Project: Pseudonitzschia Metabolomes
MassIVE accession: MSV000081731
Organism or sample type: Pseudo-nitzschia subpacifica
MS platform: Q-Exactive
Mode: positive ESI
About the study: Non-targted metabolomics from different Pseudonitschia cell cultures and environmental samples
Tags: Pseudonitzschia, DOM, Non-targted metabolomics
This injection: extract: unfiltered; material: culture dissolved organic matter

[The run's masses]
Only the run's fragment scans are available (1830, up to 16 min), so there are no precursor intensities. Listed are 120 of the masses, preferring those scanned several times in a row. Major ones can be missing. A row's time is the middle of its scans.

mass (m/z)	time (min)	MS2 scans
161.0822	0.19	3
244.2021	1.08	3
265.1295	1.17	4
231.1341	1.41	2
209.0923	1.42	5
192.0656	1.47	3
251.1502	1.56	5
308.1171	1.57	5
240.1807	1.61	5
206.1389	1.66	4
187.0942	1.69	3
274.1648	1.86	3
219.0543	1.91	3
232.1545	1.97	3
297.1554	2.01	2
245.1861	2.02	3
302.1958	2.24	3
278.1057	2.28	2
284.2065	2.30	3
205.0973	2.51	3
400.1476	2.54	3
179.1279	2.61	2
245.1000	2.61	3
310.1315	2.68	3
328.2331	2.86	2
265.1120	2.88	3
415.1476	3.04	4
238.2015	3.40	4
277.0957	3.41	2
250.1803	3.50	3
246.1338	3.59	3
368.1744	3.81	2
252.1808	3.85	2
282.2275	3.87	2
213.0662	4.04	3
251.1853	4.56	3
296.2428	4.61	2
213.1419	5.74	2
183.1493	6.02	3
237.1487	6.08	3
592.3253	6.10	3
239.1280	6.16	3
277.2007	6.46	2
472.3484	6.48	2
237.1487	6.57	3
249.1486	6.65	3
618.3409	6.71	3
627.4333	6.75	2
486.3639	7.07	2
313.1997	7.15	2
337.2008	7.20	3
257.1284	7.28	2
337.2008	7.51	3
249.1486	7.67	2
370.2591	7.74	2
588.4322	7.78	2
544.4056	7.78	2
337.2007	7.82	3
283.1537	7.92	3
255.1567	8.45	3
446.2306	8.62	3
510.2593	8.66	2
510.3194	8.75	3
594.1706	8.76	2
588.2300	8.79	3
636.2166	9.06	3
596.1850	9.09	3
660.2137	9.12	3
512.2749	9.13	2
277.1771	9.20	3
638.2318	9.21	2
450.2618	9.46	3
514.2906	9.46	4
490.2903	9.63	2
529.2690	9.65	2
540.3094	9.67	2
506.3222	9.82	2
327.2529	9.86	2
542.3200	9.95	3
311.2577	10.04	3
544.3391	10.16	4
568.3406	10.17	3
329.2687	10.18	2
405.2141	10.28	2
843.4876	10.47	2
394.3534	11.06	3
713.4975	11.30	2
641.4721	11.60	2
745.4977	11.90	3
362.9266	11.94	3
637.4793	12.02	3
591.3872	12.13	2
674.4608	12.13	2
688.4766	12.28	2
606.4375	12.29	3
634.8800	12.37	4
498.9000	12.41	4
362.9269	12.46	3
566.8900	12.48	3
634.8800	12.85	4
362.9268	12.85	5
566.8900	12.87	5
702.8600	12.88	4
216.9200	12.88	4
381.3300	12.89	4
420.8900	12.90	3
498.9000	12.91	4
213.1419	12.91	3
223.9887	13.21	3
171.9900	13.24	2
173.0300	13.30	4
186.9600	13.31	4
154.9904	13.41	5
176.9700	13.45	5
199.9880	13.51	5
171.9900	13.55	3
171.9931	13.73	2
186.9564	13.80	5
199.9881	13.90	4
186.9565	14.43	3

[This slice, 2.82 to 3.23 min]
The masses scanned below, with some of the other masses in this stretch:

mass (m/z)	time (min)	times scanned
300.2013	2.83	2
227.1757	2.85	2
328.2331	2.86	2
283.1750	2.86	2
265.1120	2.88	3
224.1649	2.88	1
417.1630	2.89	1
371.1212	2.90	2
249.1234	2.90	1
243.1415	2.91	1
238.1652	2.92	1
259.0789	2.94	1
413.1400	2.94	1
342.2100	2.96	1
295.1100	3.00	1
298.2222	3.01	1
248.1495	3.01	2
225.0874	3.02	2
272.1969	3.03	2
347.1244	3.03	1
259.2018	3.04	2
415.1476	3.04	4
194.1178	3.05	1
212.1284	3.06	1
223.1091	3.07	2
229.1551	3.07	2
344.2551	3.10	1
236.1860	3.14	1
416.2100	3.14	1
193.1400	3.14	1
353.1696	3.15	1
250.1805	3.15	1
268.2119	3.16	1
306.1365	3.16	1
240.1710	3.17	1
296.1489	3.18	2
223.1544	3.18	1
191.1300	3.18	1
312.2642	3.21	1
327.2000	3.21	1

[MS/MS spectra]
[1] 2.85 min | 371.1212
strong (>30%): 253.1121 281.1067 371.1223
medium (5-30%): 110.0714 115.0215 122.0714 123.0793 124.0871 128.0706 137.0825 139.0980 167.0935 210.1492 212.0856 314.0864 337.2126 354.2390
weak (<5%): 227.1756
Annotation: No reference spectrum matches. Ranked ion formulas (unconfirmed): C15H23N4O3S2+ 0.21. By mass alone: 139.0980 C6H11N4+, 137.0825 C6H9N4+, 128.0706 C6H10NO2+, 124.0871 C6H10N3+, 122.0714 C6H8N3+, 110.0714 C5H8N3+. Commonly read as 110.0714 (histidine immonium), though other structures fit.

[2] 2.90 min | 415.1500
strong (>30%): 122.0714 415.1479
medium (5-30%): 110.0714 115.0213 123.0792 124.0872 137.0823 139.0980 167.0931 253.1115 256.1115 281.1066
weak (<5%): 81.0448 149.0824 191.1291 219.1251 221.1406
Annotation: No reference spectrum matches. No confident formula. By mass alone: 167.0931 C7H11N4O+, 149.0824 C7H9N4+, 139.0980 C6H11N4+, 137.0823 C6H9N4+, 124.0872 C6H10N3+, 122.0714 C6H8N3+, 110.0714 C5H8N3+, 81.0448 C4H5N2+. Commonly read as 110.0714 (histidine immonium), though other structures fit.

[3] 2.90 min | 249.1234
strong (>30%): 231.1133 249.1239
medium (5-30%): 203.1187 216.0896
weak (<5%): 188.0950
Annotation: Likely formula C13H16N2O3 ([M+H]+, ion C13H17N2O3+).
Peak formulas, by exact mass:
249.1239 precursor
231.1133 C13H15N2O2+
203.1187 C12H15N2O+
Structure candidates for C13H16N2O3 [M+H]+, most likely first:
CC1=C(N2CC2)C(=O)C(CCO)=C(N2CC2)C1=O, p=0.07
Cc1c(CO)c2c(n1C)C(=O)C=C(N(C)C)C2=O, p=0.07
something else, p=0.86

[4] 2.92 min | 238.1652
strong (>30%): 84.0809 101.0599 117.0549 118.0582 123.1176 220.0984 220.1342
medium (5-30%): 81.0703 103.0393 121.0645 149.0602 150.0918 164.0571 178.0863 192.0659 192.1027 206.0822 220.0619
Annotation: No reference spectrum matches. No confident formula.

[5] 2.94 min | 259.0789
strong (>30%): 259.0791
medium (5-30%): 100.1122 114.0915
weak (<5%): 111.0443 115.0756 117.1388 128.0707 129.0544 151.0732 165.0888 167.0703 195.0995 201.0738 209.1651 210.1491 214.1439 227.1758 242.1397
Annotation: The ion is C9H16NaO7+. Another ion of the same compound would help confirm this.

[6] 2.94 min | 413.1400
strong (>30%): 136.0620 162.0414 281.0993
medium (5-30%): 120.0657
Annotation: N6-Threonylcarbamoyladenosine, C15H20N6O8, [M+H]+, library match (level 2). SMILES CC(O)C(NC(=O)Nc1ncnc2c1ncn2C1OC(CO)C(O)C1O)C(=O)O.
Peak formulas, by exact mass:
281.0993 C10H13N6O4+ (*n1cnc2c(NC(=O)NC(C(=O)O)C(C)O)ncnc21)
162.0414 C6H4N5O+
136.0620 C5H6N5+ protonated adenine
120.0657 C4H10NO3+ (*NC(C(=O)O)C(C)O)

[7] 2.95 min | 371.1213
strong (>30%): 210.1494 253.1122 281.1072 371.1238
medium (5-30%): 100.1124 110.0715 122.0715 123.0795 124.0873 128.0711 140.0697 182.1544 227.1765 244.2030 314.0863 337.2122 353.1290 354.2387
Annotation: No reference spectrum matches. No confident formula. By mass alone: 128.0711 C6H10NO2+, 124.0873 C6H10N3+, 122.0715 C6H8N3+, 110.0715 C5H8N3+, 100.1124 C6H14N+. Commonly read as 110.0715 (histidine immonium), though other structures fit.

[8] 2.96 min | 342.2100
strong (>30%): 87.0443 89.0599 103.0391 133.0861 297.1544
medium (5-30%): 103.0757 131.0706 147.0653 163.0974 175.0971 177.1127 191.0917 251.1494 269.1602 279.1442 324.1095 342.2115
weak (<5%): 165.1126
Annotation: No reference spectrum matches. No confident formula. By mass alone: 133.0861 C6H13O3+, 131.0706 C6H11O3+, 103.0757 C5H11O2+, 103.0391 C4H7O3+, 89.0599 C4H9O2+, 87.0443 C4H7O2+. Commonly read as 133.0861 (polyethylene glycol unit), 89.0599 (polyethylene glycol unit), though other structures fit.

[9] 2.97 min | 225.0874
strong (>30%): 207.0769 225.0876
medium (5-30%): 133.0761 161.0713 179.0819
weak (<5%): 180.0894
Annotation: Likely formula C10H12N2O4 ([M+H]+, ion C10H13N2O4+).
Peak formulas, by exact mass:
225.0876 precursor
207.0769 C10H11N2O3+
179.0819 C9H11N2O2+
161.0713 C9H9N2O+
133.0761 C8H9N2+
Structure candidates for C10H12N2O4 [M+H]+, most likely first:
3-[5-(2-carboxyethyl)pyrazin-2-yl]propanoic acid, O=C(O)CCc1cnc(CCC(=O)O)cn1, p=0.23
something else, p=0.77

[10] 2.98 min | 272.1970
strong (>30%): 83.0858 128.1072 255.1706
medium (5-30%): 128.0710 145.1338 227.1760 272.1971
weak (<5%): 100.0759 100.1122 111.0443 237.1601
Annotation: The ion is C13H26N3O3+.
Peak formulas, by exact mass:
272.1971 precursor
255.1706 C13H23N2O3+
227.1760 C12H23N2O2+
145.1338 C7H17N2O+
128.1072 C7H14NO+
128.0710 C6H10NO2+
100.1122 C6H14N+
100.0759 C5H10NO+
83.0858 C6H11+

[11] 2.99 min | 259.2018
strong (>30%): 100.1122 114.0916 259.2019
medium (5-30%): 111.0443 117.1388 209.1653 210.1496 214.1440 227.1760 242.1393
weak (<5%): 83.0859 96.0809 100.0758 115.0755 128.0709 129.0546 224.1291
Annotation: Likely formula C13H26N2O3 ([M+H]+, ion C13H27N2O3+).
Peak formulas, by exact mass:
259.2019 precursor
227.1760 C12H23N2O2+
214.1440 C11H20NO3+
210.1496 C12H20NO2+
209.1653 C12H21N2O+
129.0546 C6H9O3+
128.0709 C6H10NO2+
117.1388 C6H17N2+
114.0916 C6H12NO+
111.0443 C6H7O2+
100.1122 C6H14N+
100.0758 C5H10NO+
83.0859 C6H11+

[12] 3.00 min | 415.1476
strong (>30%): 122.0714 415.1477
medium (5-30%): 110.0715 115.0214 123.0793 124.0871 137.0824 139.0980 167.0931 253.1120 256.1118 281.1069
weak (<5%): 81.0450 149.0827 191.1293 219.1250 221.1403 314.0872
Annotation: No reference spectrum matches. Ranked ion formulas (unconfirmed): C17H27N4O4S2+ 0.18. By mass alone: 167.0931 C7H11N4O+, 149.0827 C7H9N4+, 139.0980 C6H11N4+, 137.0824 C6H9N4+, 124.0871 C6H10N3+, 122.0714 C6H8N3+, 110.0715 C5H8N3+, 81.0450 C4H5N2+. Commonly read as 110.0715 (histidine immonium), though other structures fit.

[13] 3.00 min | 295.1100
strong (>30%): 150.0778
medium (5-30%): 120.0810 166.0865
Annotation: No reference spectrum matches. No confident formula. By mass alone: 150.0778 C6H8N5+, 120.0810 C8H10N+.

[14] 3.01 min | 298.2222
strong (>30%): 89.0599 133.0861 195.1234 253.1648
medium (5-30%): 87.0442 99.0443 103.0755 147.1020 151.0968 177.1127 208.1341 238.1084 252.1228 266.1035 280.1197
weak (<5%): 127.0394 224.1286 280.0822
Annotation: Tentative composition C13H32NO6+.
Peak formulas, by exact mass:
253.1648 C11H25O6+
195.1234 C8H19O5+
151.0968 C6H15O4+
147.1020 C7H15O3+
133.0861 C6H13O3+
103.0755 C5H11O2+
99.0443 C5H7O2+
89.0599 C4H9O2+
87.0442 C4H7O2+

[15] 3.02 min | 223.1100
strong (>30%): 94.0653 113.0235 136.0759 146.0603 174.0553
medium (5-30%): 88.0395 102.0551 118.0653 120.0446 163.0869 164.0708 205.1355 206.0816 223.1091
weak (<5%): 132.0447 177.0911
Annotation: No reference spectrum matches. No confident formula. By mass alone: 102.0551 C4H8NO2+, 88.0395 C3H6NO2+.

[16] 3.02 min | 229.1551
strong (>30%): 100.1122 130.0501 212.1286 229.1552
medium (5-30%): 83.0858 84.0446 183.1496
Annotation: Likely formula C11H20N2O3 ([M+H]+, ion C11H21N2O3+).
Peak formulas, by exact mass:
229.1552 precursor
212.1286 C11H18NO3+
183.1496 C10H19N2O+
130.0501 C5H8NO3+
100.1122 C6H14N+
84.0446 C4H6NO+
83.0858 C6H11+
Structure candidates for C11H20N2O3 [M+H]+, most likely first:
2-amino-5-(cyclohexylamino)-5-oxopentanoic acid, NC(CCC(=O)NC1CCCCC1)C(=O)O, p=0.49
something else, p=0.51

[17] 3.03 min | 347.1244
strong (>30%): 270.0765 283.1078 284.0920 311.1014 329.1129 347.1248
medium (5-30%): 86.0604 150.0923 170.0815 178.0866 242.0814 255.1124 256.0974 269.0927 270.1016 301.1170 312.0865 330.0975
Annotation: The ion is C17H19N2O6+.
Peak formulas, by exact mass:
347.1248 precursor
330.0975 C17H16NO6+
329.1129 C17H17N2O5+
312.0865 C17H14NO5+
284.0920 C16H14NO4+
283.1078 C16H15N2O3+
270.0765 C15H12NO4+
269.0927 C15H13N2O3+
256.0974 C15H14NO3+
255.1124 C15H15N2O2+
242.0814 C14H12NO3+
178.0866 C10H12NO2+
170.0815 C8H12NO3+
150.0923 C9H12NO+
86.0604 C4H8NO+

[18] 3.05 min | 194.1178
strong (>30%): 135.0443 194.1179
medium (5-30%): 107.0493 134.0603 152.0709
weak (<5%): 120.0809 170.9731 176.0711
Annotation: The ion is C11H16NO2+.
Peak formulas, by exact mass:
194.1179 precursor
152.0709 C8H10NO2+
135.0443 C8H7O2+
134.0603 C8H8NO+
120.0809 C8H10N+
107.0493 C7H7O+
Structure candidates, most likely first:
isoproterenol, CC(C)NCC(O)c1ccc(O)c(O)c1 as [M+H-H2O]+, p=0.14
2-phenyl-2-(propan-2-ylamino)acetic acid, CC(C)NC(C(=O)O)c1ccccc1 as [M+H]+, p=0.06
(4-carboxyphenyl)methyl-trimethylazanium, C[N+](C)(C)Cc1ccc(C(=O)O)cc1 as [M]+, p=0.05
2-phenyl-2-(propylamino)acetic acid, CCCNC(C(=O)O)c1ccccc1 as [M+H]+, p=0.04
something else, p=0.71

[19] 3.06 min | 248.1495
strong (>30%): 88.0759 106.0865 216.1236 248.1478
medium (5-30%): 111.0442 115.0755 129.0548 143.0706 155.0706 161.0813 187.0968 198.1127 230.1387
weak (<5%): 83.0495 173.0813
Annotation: Likely formula C11H21NO5 ([M+H]+, ion C11H22NO5+).
Peak formulas, by exact mass:
248.1478 precursor
230.1387 C11H20NO4+
216.1236 C10H18NO4+
198.1127 C10H16NO3+
187.0968 C9H15O4+
173.0813 C8H13O4+
161.0813 C7H13O4+
155.0706 C8H11O3+
143.0706 C7H11O3+
129.0548 C6H9O3+
115.0755 C6H11O2+
111.0442 C6H7O2+
106.0865 C4H12NO2+
88.0759 C4H10NO+
83.0495 C5H7O+
Structure candidates for C11H21NO5 [M+H]+, most likely first:
7-[bis(2-hydroxyethyl)amino]-7-oxoheptanoic acid, O=C(O)CCCCCC(=O)N(CCO)CCO, p=0.08
O=C(O)CCCCCC(=O)OCCNCCO (in silico), p=0.06
something else, p=0.86

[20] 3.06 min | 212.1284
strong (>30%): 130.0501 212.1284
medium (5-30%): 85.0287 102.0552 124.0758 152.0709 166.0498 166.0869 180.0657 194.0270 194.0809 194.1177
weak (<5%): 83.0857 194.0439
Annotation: Elutes with scan 16, and the two masses fit one molecule, C11H20N2O3, as [M+H]+ there and [M+H-NH3]+ here. So this ion is probably C11H18NO3+.
Peak formulas, by exact mass:
212.1284 precursor
194.1177 C11H16NO2+
166.0869 C9H12NO2+
152.0709 C8H10NO2+
130.0501 C5H8NO3+
124.0758 C7H10NO+
102.0552 C4H8NO2+
85.0287 C4H5O2+

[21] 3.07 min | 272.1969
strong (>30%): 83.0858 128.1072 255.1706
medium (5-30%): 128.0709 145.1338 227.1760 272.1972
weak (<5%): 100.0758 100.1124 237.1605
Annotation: The ion is C13H26N3O3+.
Peak formulas, by exact mass:
272.1972 precursor
255.1706 C13H23N2O3+
227.1760 C12H23N2O2+
145.1338 C7H17N2O+
128.1072 C7H14NO+
128.0709 C6H10NO2+
100.1124 C6H14N+
100.0758 C5H10NO+
83.0858 C6H11+

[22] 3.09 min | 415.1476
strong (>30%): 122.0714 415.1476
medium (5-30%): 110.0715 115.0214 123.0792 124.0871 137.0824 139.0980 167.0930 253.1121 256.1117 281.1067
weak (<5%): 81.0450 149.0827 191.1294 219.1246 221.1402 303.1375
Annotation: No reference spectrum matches. Ranked ion formulas (unconfirmed): C17H27N4O4S2+ 0.19. By mass alone: 167.0930 C7H11N4O+, 149.0827 C7H9N4+, 139.0980 C6H11N4+, 137.0824 C6H9N4+, 124.0871 C6H10N3+, 122.0714 C6H8N3+, 110.0715 C5H8N3+, 81.0450 C4H5N2+. Commonly read as 110.0715 (histidine immonium), though other structures fit.

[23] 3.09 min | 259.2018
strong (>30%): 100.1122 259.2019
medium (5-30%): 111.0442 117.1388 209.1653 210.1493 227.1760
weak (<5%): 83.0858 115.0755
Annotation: Likely formula C13H26N2O3 ([M+H]+, ion C13H27N2O3+).
Peak formulas, by exact mass:
259.2019 precursor
227.1760 C12H23N2O2+
210.1493 C12H20NO2+
209.1653 C12H21N2O+
117.1388 C6H17N2+
111.0442 C6H7O2+
100.1122 C6H14N+
83.0858 C6H11+
Structure candidates for C13H26N2O3 [M+H]+, most likely first:
methyl 6-(6-aminohexylamino)-6-oxohexanoate, COC(=O)CCCCC(=O)NCCCCCCN, p=0.45
7-(6-aminohexylamino)-7-oxoheptanoic acid, NCCCCCCNC(=O)CCCCCC(=O)O, p=0.18
something else, p=0.37

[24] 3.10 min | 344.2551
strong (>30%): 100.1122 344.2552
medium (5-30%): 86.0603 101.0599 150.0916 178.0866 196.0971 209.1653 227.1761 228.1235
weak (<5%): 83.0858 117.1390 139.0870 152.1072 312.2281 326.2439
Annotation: Likely formula C17H33N3O4 ([M+H]+, ion C17H34N3O4+).
Peak formulas, by exact mass:
344.2552 precursor
326.2439 C17H32N3O3+
312.2281 C16H30N3O3+
228.1235 C11H18NO4+
227.1761 C12H23N2O2+
209.1653 C12H21N2O+
178.0866 C10H12NO2+
152.1072 C9H14NO+
150.0916 C9H12NO+
117.1390 C6H17N2+
101.0599 C5H9O2+
100.1122 C6H14N+
86.0603 C4H8NO+
83.0858 C6H11+

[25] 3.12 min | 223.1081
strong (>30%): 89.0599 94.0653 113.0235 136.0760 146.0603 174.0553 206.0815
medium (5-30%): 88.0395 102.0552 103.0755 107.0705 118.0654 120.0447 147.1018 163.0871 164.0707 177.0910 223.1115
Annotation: Likely formula C11H14N2O3 ([M+H]+, ion C11H15N2O3+).
Peak formulas, by exact mass:
206.0815 C11H12NO3+
174.0553 C10H8NO2+
164.0707 C9H10NO2+
163.0871 C9H11N2O+
146.0603 C9H8NO+
136.0760 C8H10NO+
120.0447 C7H6NO+
118.0654 C8H8N+
113.0235 C5H5O3+
107.0705 C4H11O3+
103.0755 C5H11O2+
102.0552 C4H8NO2+
94.0653 C6H8N+
88.0395 C3H6NO2+
Structure candidates for C11H14N2O3 [M+H]+, most likely first:
methyl 2-amino-4-(2-aminophenyl)-4-oxobutanoate, COC(=O)C(N)CC(=O)c1ccccc1N (in silico), p=0.22
something else, p=0.78

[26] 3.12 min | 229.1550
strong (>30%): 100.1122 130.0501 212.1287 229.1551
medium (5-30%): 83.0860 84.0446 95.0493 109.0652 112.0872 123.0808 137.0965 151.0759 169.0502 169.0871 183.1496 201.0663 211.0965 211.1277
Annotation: Likely formula C11H20N2O3 ([M+H]+, ion C11H21N2O3+).
Peak formulas, by exact mass:
229.1551 precursor
212.1287 C11H18NO3+
183.1496 C10H19N2O+
169.0871 C9H13O3+
151.0759 C9H11O2+
137.0965 C9H13O+
130.0501 C5H8NO3+
123.0808 C8H11O+
109.0652 C7H9O+
100.1122 C6H14N+
95.0493 C6H7O+
84.0446 C4H6NO+
83.0860 C6H11+
Structure candidates for C11H20N2O3 [M+H]+, most likely first:
2-amino-5-(cyclohexylamino)-5-oxopentanoic acid, NC(CCC(=O)NC1CCCCC1)C(=O)O, p=0.49
something else, p=0.51

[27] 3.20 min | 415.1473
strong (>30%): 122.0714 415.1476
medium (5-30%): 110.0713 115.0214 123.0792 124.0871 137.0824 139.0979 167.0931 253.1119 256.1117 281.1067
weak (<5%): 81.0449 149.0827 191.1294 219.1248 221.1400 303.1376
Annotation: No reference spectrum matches. Ranked ion formulas (unconfirmed): C17H27N4O4S2+ 0.41. By mass alone: 167.0931 C7H11N4O+, 149.0827 C7H9N4+, 139.0979 C6H11N4+, 137.0824 C6H9N4+, 124.0871 C6H10N3+, 122.0714 C6H8N3+, 110.0713 C5H8N3+, 81.0449 C4H5N2+. Commonly read as 110.0713 (histidine immonium), though other structures fit.

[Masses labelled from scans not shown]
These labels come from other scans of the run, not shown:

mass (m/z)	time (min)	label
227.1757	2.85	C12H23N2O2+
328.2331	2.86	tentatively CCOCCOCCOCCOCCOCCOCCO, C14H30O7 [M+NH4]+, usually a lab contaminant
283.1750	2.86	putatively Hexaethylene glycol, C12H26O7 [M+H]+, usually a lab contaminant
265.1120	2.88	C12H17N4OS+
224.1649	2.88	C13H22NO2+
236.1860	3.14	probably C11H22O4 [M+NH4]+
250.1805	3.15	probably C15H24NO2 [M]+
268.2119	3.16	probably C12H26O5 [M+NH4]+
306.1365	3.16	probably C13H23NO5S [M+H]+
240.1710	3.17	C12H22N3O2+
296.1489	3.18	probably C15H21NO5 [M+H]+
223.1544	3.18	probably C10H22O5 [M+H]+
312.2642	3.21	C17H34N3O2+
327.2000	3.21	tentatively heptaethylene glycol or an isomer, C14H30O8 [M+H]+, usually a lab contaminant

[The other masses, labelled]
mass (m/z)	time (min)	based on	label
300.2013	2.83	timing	probably [M+NH4]+ of the molecule that gives 283.1750 (putatively Hexaethylene glycol), usually a lab contaminant
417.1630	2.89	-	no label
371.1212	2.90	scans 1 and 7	no label
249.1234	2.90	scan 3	probably C13H16N2O3 [M+H]+
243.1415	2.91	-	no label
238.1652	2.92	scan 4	no label
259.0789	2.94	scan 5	probably C9H16NaO7+
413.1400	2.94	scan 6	putatively N6-Threonylcarbamoyladenosine, C15H20N6O8 [M+H]+
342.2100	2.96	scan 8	no label
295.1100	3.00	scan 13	no label
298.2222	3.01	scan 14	tentatively C13H32NO6+
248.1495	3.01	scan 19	probably C11H21NO5 [M+H]+
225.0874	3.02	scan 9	probably C10H12N2O4 [M+H]+
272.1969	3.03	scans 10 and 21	C13H26N3O3+
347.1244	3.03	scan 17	C17H19N2O6+
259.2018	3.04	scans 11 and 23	probably C13H26N2O3 [M+H]+
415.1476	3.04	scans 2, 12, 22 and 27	no label
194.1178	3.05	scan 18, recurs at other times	C11H16NO2+ (perhaps background, or a peak's tail)
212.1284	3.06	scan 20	probably C11H17NO3 [M+H]+
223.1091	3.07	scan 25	probably C11H14N2O3 [M+H]+
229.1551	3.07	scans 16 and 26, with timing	probably [M+NH4]+ of the molecule that gives 212.1284 (C11H17NO3)
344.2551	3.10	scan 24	probably C17H33N3O4 [M+H]+
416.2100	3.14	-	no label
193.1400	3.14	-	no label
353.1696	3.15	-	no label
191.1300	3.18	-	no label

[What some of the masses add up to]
- At 2.86 min, 2 masses probably come from one molecule, putatively Hexaethylene glycol (C12H26O7), usually a lab contaminant: 283.1750 [M+H]+ and 300.2013 [M+NH4]+.
- At 3.06 min, 2 masses probably come from one molecule, C11H17NO3: 212.1284 [M+H]+ and 229.1551 [M+NH4]+.